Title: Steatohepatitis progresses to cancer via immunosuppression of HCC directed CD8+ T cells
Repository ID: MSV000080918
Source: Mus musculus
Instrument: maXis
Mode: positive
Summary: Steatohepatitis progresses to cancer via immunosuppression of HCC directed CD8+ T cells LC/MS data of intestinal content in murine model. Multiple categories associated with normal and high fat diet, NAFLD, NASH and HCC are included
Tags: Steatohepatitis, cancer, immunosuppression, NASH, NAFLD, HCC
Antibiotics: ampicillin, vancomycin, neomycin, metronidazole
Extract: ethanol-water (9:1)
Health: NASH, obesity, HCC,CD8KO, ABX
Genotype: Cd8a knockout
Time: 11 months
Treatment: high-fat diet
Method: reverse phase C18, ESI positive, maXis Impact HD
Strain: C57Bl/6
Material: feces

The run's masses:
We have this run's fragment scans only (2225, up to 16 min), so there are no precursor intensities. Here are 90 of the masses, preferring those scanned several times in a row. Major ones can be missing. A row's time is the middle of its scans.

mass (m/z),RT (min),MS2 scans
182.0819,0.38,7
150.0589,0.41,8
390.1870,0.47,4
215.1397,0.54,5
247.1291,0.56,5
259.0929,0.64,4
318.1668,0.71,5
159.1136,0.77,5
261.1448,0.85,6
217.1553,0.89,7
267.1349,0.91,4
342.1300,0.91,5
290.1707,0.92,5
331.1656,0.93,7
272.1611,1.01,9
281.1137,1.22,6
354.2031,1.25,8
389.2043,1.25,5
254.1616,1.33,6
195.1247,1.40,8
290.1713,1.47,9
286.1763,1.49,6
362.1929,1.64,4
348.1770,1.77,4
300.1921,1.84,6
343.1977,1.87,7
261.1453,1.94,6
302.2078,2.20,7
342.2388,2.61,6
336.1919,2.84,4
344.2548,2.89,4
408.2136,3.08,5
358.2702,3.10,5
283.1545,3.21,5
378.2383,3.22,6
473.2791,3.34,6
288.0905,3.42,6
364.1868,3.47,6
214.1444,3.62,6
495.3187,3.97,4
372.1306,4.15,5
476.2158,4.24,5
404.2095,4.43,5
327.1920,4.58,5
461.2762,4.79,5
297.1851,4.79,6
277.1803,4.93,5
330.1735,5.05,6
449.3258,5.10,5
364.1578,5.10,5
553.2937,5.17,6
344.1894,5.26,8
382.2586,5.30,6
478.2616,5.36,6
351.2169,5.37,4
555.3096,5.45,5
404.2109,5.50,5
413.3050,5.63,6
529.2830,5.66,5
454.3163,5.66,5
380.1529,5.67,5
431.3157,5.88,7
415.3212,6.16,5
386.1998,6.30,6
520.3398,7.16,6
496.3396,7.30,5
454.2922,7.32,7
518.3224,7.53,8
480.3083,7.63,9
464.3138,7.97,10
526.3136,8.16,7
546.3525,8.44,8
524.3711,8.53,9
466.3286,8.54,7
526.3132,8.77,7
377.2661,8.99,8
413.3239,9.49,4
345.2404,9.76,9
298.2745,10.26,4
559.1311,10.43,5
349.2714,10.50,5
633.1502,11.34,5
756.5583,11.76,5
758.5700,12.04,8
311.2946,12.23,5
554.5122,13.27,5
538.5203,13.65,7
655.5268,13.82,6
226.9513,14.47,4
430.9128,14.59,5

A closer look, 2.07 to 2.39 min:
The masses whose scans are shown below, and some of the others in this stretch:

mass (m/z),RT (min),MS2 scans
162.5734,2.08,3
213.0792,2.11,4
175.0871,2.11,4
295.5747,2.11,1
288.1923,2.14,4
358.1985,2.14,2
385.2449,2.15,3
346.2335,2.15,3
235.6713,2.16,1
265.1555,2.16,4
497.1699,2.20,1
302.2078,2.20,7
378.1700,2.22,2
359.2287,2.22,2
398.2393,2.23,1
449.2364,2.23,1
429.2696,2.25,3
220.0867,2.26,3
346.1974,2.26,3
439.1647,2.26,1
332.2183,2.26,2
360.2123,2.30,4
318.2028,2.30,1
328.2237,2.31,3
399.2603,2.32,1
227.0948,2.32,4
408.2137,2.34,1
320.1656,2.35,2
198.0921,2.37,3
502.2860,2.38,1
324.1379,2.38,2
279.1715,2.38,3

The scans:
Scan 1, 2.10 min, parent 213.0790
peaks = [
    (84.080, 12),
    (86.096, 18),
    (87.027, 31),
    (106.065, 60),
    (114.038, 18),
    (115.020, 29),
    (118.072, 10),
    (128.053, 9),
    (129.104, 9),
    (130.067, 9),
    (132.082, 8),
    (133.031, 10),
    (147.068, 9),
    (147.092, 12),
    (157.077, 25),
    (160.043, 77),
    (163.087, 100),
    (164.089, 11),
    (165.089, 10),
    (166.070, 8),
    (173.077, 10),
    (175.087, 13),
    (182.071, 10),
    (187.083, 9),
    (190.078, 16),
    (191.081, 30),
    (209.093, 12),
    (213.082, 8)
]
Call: Low-mass fragments fit 86.096 C5H12N+, 84.080 C5H10N+. Commonly read as 86.096 (leucine or isoleucine immonium), though other structures fit.

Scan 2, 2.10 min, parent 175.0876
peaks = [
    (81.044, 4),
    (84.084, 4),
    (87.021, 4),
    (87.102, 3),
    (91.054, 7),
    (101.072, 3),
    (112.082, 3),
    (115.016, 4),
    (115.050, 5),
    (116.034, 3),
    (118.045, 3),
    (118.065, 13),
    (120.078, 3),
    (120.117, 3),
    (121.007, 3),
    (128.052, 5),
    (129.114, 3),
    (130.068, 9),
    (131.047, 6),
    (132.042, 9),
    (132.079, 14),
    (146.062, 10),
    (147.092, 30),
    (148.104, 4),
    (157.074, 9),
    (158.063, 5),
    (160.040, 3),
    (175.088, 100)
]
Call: The ion is C10H11N2O+. This scan alone may not settle the call.

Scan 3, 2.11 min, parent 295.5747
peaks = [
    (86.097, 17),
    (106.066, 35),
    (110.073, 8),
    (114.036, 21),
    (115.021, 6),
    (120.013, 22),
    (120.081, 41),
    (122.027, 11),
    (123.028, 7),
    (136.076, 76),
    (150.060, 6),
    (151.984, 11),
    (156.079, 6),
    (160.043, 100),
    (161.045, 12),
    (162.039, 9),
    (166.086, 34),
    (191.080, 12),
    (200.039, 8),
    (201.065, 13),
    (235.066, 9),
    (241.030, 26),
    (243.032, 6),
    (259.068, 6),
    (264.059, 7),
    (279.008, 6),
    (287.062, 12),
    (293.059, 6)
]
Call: Low-mass fragments fit 86.097 C5H12N+. Commonly read as 86.097 (leucine or isoleucine immonium), though other structures fit.

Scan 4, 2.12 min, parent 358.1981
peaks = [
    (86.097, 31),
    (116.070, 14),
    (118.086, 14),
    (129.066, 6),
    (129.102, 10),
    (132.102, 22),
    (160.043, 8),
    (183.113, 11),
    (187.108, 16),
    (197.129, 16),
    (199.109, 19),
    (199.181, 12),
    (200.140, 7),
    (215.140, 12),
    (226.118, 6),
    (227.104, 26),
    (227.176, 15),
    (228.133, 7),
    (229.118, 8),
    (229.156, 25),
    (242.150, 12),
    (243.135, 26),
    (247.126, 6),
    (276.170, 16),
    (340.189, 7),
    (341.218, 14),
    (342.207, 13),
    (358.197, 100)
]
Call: Tentative composition C16H28N3O6+. (p = 0.60).
Fragment ions: 358.197 precursor | 340.189 C16H26N3O5+ loss of H2O | 276.170 C15H22N3O2+ | 243.135 C11H19N2O4+ | 242.150 C11H20N3O3+ | 229.156 C11H21N2O3+ | 229.118 C10H17N2O4+ | 228.133 C10H18N3O3+ | 227.176 C12H23N2O2+ | 227.104 C10H15N2O4+ | 226.118 C10H16N3O3+ | 215.140 C10H19N2O3+ | 200.140 C9H18N3O2+ | 199.181 C11H23N2O+ | 199.109 C9H15N2O3+ | 197.129 C10H17N2O2+ | 187.108 C8H15N2O3+ | 183.113 C9H15N2O2+ | 132.102 C6H14NO2+ | 129.102 C6H13N2O+ | 129.066 C5H9N2O2+ | 118.086 C5H12NO2+ | 116.070 C5H10NO2+ | 86.097 C5H12N+

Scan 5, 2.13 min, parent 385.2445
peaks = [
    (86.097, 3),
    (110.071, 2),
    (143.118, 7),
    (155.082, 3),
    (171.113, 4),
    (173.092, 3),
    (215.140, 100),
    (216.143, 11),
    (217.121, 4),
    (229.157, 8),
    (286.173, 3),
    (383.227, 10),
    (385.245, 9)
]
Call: Likely formula C18H32N4O5 ([M+H]+, ion C18H33N4O5+). (p = 0.95). Likely class: Polypeptides.
Possible structures for C18H32N4O5 [M+H]+ (probability): CC(C)CC(NC(=O)CN)C(=O)N1CCCC1C(=O)NC(C(=O)O)C(C)C (in silico): 0.09 | CCC(C)C(NC(=O)CN)C(=O)N1CCCC1C(=O)NC(C(=O)O)C(C)C (in silico): 0.08 | other: 0.83
Fragment ions: 385.245 precursor | 215.140 C10H19N2O3+ | 143.118 C7H15N2O+

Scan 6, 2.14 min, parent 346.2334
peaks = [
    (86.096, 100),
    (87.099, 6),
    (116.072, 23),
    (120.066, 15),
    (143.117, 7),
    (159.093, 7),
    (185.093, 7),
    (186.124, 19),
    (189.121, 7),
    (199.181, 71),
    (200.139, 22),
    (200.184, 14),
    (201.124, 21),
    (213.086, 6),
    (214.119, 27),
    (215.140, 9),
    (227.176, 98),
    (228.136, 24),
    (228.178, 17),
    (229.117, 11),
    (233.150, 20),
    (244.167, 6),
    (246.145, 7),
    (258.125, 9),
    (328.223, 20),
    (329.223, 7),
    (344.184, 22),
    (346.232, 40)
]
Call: Likely formula C16H31N3O5 ([M+H]+, ion C16H32N3O5+). (p = 0.95).
Fragment ions: 346.232 precursor | 328.223 C16H30N3O4+ loss of H2O | 246.145 C10H20N3O4+ | 244.167 C11H22N3O3+ | 233.150 C10H21N2O4+ | 229.117 C10H17N2O4+ | 227.176 C12H23N2O2+ | 215.140 C10H19N2O3+ | 214.119 C9H16N3O3+ | 201.124 C9H17N2O3+ | 200.139 C9H18N3O2+ | 199.181 C11H23N2O+ | 186.124 C8H16N3O2+ | 185.093 C8H13N2O3+ | 159.093 C10H11N2+ | 143.117 C7H15N2O+ | 120.066 C4H10NO3+ | 116.072 C5H10NO2+ | 86.096 C5H12N+

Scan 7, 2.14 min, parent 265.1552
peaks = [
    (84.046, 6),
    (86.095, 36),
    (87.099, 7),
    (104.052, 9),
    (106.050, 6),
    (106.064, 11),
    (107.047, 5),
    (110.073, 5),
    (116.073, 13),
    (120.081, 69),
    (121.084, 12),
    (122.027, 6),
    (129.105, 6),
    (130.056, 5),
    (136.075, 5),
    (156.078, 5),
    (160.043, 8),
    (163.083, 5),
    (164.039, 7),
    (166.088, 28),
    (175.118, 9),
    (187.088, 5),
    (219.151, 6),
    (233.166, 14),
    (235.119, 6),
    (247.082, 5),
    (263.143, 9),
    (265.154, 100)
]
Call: Likely formula C14H20N2O3 ([M+H]+, ion C14H21N2O3+). (p = 0.85). Likely class: Carboxylic acids and derivatives.
Possible structures for C14H20N2O3 [M+H]+ (probability): 2-(5-aminopentanoylamino)-3-phenylpropanoic acid, NCCCCC(=O)NC(Cc1ccccc1)C(=O)O: 0.14 | other: 0.86
Fragment ions: 265.154 precursor | 219.151 C13H19N2O+ loss of CH2O2 | 187.088 C11H11N2O+ | 166.088 C9H12NO2+ loss of C5H9NO | 136.075 C8H10NO+ | 120.081 C8H10N+ | 106.064 C7H8N+ | 106.050 C3H8NO3+ | 86.095 C5H12N+

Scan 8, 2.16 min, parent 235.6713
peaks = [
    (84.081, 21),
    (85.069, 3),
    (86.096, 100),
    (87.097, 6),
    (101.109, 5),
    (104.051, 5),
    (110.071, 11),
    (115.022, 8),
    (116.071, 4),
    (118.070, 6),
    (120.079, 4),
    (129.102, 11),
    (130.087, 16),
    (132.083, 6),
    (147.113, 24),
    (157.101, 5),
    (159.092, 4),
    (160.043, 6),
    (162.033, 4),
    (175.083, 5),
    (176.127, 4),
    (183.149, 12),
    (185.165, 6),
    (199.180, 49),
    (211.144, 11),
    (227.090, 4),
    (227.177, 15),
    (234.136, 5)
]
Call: Not annotated.

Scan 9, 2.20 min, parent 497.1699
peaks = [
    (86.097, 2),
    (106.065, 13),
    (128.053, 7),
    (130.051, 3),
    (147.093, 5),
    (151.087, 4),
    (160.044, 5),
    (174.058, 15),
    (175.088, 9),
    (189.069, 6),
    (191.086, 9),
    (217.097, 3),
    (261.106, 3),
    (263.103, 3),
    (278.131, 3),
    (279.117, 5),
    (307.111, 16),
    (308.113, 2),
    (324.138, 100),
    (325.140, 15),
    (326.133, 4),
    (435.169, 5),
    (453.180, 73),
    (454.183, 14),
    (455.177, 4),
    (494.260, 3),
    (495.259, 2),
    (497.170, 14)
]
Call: Likely formula C21H28N4O8S ([M+H]+, ion C21H29N4O8S+). (p = 0.84).
Possible structures for C21H28N4O8S [M+H]+ (probability): CC1(C)SC(C(NC(=O)C(NC(=O)CCC(N)C(=O)O)c2ccccc2)C(=O)O)NC1C(=O)O (in silico): 0.15 | other: 0.85
Fragment ions: 497.170 precursor | 453.180 C20H29N4O6S+ loss of CO2 | 435.169 C20H27N4O5S+ loss of CH2O3 | 175.088 C10H11N2O+ | 174.058 C7H12NO2S+ | 160.044 C6H10NO2S+ | 151.087 C8H11N2O+ | 147.093 C9H11N2+ | 128.053 C6H10NS+ | 106.065 C7H8N+

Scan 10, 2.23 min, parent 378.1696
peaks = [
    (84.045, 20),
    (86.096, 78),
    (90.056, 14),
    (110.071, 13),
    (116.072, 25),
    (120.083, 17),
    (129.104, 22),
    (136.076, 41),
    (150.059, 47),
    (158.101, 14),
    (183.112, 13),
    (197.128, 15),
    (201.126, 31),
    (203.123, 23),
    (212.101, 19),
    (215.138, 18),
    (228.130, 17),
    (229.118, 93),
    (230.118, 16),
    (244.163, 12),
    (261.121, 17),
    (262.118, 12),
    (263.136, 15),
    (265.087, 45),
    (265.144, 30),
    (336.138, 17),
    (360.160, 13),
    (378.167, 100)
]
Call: Tentative composition C15H28N3O6S+. (p = 0.58).
Possible structures for C15H27N3O6S [M+H]+ (probability): Ile-Asp-Met, CCC(C)C(N)C(=O)NC(CC(=O)O)C(=O)NC(CCSC)C(=O)O: 0.14 | Leu-Asp-Met, CSCCC(NC(=O)C(CC(=O)O)NC(=O)C(N)CC(C)C)C(=O)O: 0.09 | Asp-Ile-Met, CCC(C)C(NC(=O)C(N)CC(=O)O)C(=O)NC(CCSC)C(=O)O: 0.05 | Val-Glu-Met, CSCCC(NC(=O)C(CCC(=O)O)NC(=O)C(N)C(C)C)C(=O)O: 0.04 | Asp-Leu-Met, CSCCC(NC(=O)C(CC(C)C)NC(=O)C(N)CC(=O)O)C(=O)O: 0.04 | other: 0.64
Fragment ions: 378.167 precursor | 360.160 C15H26N3O5S+ loss of H2O | 265.144 C12H25O4S+ | 262.118 C13H16N3O3+ | 261.121 C14H17N2O3+ | 244.163 C11H22N3O3+ | 229.118 C10H17N2O4+ | 215.138 C10H19N2O3+ | 212.101 C9H14N3O3+ | 203.123 C9H19N2OS+ | 197.128 C10H17N2O2+ | 183.112 C9H15N2O2+ | 158.101 C8H16NS+ | 150.059 C5H12NO2S+ | 136.076 C8H10NO+ | 129.104 C6H13N2O+ | 120.083 C5H14NS+ | 116.072 C5H10NO2+ | 110.071 C5H8N3+ | 90.056 C3H8NO2+ | 86.096 C5H12N+ | 84.045 C4H6NO+

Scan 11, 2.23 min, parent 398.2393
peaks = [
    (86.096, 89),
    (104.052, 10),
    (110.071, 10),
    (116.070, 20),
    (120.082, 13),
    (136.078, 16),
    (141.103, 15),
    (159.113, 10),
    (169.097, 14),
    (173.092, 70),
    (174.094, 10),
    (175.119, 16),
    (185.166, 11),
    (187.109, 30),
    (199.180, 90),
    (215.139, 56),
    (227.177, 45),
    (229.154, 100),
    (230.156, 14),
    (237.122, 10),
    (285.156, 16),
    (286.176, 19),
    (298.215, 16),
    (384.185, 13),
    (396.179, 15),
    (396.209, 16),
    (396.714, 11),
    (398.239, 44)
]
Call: Low-mass fragments fit 116.070 C5H10NO2+, 86.096 C5H12N+. Commonly read as 86.096 (leucine or isoleucine immonium), though other structures fit.

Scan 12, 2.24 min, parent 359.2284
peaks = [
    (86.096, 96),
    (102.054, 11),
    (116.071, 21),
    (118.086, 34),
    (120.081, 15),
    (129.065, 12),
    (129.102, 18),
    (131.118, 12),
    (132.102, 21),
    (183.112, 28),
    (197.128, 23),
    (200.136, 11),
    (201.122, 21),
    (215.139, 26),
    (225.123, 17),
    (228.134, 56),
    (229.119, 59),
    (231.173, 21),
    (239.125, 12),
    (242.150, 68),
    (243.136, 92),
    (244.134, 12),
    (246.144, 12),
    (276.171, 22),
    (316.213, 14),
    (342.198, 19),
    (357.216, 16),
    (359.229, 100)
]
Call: Likely formula C16H30N4O5 ([M+H]+, ion C16H31N4O5+). (p = 0.97).
Fragment ions: 359.229 precursor | 276.171 C15H22N3O2+ | 246.144 C10H20N3O4+ | 244.134 C15H18NO2+ | 243.136 C11H19N2O4+ | 242.150 C11H20N3O3+ | 229.119 C10H17N2O4+ | 228.134 C10H18N3O3+ | 225.123 C11H17N2O3+ | 215.139 C10H19N2O3+ | 201.122 C9H17N2O3+ | 197.128 C10H17N2O2+ | 183.112 C9H15N2O2+ | 132.102 C6H14NO2+ | 131.118 C6H15N2O+ | 129.102 C6H13N2O+ | 129.065 C5H9N2O2+ | 120.081 C8H10N+ | 118.086 C5H12NO2+ | 116.071 C5H10NO2+ | 102.054 C4H8NO2+ | 86.096 C5H12N+

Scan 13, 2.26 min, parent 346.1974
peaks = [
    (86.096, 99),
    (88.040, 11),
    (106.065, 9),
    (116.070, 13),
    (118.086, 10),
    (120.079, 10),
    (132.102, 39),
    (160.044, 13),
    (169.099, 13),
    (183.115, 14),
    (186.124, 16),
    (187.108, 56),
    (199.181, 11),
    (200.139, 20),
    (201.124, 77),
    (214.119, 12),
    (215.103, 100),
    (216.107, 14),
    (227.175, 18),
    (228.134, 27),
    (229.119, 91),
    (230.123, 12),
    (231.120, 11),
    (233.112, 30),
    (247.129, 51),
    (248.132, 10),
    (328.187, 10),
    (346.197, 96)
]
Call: Likely formula C15H27N3O6 ([M+H]+, ion C15H28N3O6+). (p = 0.98).
Fragment ions: 346.197 precursor | 328.187 C15H26N3O5+ loss of H2O | 247.129 C10H19N2O5+ loss of C5H9NO | 233.112 C9H17N2O5+ | 229.119 C10H17N2O4+ | 228.134 C10H18N3O3+ | 227.175 C12H23N2O2+ | 215.103 C9H15N2O4+ | 214.119 C9H16N3O3+ | 201.124 C9H17N2O3+ | 200.139 C9H18N3O2+ | 199.181 C11H23N2O+ | 187.108 C8H15N2O3+ | 186.124 C8H16N3O2+ | 183.115 C9H15N2O2+ | 169.099 C8H13N2O2+ | 132.102 C6H14NO2+ | 120.079 C8H10N+ | 118.086 C5H12NO2+ | 116.070 C5H10NO2+ | 106.065 C7H8N+ | 88.040 C3H6NO2+ | 86.096 C5H12N+

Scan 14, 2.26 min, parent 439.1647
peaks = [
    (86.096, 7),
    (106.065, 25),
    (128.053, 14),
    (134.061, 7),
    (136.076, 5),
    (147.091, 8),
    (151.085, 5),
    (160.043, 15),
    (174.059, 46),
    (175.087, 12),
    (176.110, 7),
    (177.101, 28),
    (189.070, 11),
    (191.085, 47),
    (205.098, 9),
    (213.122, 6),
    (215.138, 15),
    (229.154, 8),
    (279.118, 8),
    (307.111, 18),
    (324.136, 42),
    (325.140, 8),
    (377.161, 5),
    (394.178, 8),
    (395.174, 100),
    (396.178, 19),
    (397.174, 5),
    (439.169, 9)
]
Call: Likely formula C19H26N4O6S ([M+H]+, ion C19H27N4O6S+). (p = 0.87).
Fragment ions: 439.169 precursor | 395.174 C18H27N4O4S+ loss of CO2 | 307.111 C15H19N2O3S+ | 279.118 C14H19N2O2S+ | 229.154 C11H21N2O3+ | 215.138 C10H19N2O3+ | 213.122 C10H17N2O3+ | 205.098 C11H13N2O2+ | 177.101 C10H13N2O+ | 176.110 C8H18NOS+ | 175.087 C10H11N2O+ | 174.059 C7H12NO2S+ | 160.043 C6H10NO2S+ | 151.085 C8H11N2O+ | 147.091 C9H11N2+ | 136.076 C8H10NO+ | 134.061 C8H8NO+ | 128.053 C6H10NS+ | 106.065 C7H8N+ | 86.096 C5H12N+

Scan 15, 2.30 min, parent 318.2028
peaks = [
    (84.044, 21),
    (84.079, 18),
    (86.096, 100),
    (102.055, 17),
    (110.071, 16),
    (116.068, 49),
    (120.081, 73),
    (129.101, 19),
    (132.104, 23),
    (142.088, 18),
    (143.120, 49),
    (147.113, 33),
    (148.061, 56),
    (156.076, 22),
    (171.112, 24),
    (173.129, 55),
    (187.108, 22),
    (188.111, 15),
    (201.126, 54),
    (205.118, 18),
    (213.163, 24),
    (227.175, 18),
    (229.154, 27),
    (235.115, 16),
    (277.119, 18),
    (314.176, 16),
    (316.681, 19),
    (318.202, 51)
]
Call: Likely formula C14H27N3O5 ([M+H]+, ion C14H28N3O5+). This scan alone may not settle the call. (p = 0.92).
Fragment ions: 318.202 precursor | 229.154 C11H21N2O3+ loss of C3H7NO2 | 227.175 C12H23N2O2+ loss of C2H5NO3 | 205.118 C8H17N2O4+ | 187.108 C8H15N2O3+ | 173.129 C8H17N2O2+ | 171.112 C8H15N2O2+ | 156.076 C6H10N3O2+ | 148.061 C5H10NO4+ | 147.113 C6H15N2O2+ | 142.088 C7H12NO2+ | 129.101 C6H13N2O+ | 120.081 C8H10N+ | 110.071 C5H8N3+ | 102.055 C4H8NO2+ | 86.096 C5H12N+ | 84.079 C5H10N+ | 84.044 C4H6NO+

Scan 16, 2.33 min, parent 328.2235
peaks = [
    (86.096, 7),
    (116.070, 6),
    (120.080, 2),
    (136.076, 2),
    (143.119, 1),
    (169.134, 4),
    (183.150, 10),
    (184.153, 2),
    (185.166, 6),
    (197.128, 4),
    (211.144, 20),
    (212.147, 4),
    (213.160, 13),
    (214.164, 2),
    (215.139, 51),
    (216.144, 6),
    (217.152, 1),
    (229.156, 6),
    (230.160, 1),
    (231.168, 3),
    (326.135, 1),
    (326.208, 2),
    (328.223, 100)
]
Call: [M+H]+ of C16H29N3O4; a weak lead is Ile-Pro-Val, CCC(C)C(N)C(=O)N1CCCC1C(=O)NC(C(=O)O)C(C)C or something close to it. (p = 0.51).
Possible structures for C16H29N3O4 [M+H]+ (probability): Ile-Pro-Val, CCC(C)C(N)C(=O)N1CCCC1C(=O)NC(C(=O)O)C(C)C: 0.14 | Leu-Pro-Val, CC(C)CC(N)C(=O)N1CCCC1C(=O)NC(C(=O)O)C(C)C: 0.06 | Leu-Val-Pro, CC(C)CC(N)C(=O)NC(C(=O)N1CCCC1C(=O)O)C(C)C: 0.03 | other: 0.77
Fragment ions: 328.223 precursor | 231.168 C11H23N2O3+ loss of C5H7NO | 229.156 C11H21N2O3+ loss of C5H9NO | 215.139 C10H19N2O3+ | 213.160 C11H21N2O2+ | 211.144 C11H19N2O2+ | 197.128 C10H17N2O2+ | 185.166 C10H21N2O+ | 183.150 C10H19N2O+ | 169.134 C9H17N2O+ | 136.076 C8H10NO+ | 116.070 C5H10NO2+ | 86.096 C5H12N+

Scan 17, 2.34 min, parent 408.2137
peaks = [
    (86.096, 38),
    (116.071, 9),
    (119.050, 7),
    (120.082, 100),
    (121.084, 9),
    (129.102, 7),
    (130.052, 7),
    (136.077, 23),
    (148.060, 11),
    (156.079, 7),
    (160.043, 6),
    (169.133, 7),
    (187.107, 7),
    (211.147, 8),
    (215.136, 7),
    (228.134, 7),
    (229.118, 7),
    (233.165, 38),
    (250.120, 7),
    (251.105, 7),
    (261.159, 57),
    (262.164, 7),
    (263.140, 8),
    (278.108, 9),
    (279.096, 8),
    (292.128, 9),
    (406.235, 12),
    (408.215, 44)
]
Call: Tentative composition C18H31N3NaO6+. Another ion of the same compound would help confirm this. (p = 0.70).
Fragment ions: 408.215 precursor | 279.096 C11H16N2NaO5+ | 233.165 C14H21N2O+ | 215.136 C8H20N2NaO3+ | 169.133 C9H17N2O+ | 156.079 C9H11NNa+ | 148.060 C5H10NO4+ | 136.077 C8H10NO+ | 129.102 C6H13N2O+ | 120.082 C8H10N+ | 119.050 C8H7O+ | 116.071 C5H10NO2+ | 86.096 C5H12N+

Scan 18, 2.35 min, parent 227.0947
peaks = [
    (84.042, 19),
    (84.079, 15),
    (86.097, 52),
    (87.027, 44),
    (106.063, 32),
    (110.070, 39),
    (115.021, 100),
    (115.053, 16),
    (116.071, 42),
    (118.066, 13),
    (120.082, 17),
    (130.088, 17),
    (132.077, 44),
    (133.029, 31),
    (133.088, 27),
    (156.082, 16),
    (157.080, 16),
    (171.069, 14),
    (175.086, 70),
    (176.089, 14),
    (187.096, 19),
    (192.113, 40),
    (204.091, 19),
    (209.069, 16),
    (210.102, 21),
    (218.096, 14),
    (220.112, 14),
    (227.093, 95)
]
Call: Low-mass fragments fit 118.066 C8H8N+, 86.097 C5H12N+, 84.079 C5H10N+. Commonly read as 86.097 (leucine or isoleucine immonium), 84.079 (lysine or pipecolate immonium), though other structures fit.

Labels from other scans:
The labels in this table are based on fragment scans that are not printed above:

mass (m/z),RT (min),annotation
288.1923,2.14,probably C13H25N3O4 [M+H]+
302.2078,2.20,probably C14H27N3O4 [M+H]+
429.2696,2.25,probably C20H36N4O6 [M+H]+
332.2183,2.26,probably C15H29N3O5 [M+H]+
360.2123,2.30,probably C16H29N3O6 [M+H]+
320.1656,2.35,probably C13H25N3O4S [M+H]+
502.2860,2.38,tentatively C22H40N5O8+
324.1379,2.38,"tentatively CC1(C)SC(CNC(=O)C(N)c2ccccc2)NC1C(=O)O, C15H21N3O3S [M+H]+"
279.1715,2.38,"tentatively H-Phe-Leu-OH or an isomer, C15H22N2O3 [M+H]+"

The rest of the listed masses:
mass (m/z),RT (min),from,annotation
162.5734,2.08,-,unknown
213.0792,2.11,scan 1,unknown
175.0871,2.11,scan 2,probably C10H11N2O+
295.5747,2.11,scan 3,unknown
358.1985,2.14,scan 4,tentatively C16H28N3O6+
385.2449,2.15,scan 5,probably C18H32N4O5 [M+H]+
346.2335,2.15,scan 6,probably C16H31N3O5 [M+H]+
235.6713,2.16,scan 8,unknown
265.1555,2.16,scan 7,probably C14H20N2O3 [M+H]+
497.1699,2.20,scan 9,probably C21H28N4O8S [M+H]+
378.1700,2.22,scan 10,tentatively C15H28N3O6S+
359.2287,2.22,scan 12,probably C16H30N4O5 [M+H]+
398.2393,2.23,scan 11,unknown
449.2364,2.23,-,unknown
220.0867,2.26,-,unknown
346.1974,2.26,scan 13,probably C15H27N3O6 [M+H]+
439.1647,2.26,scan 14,probably C19H26N4O6S [M+H]+
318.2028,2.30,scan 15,probably C14H27N3O5 [M+H]+
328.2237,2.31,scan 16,"tentatively Ile-Pro-Val or an isomer, C16H29N3O4 [M+H]+"
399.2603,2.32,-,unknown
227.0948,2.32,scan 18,unknown
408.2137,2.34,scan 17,tentatively C18H31N3NaO6+
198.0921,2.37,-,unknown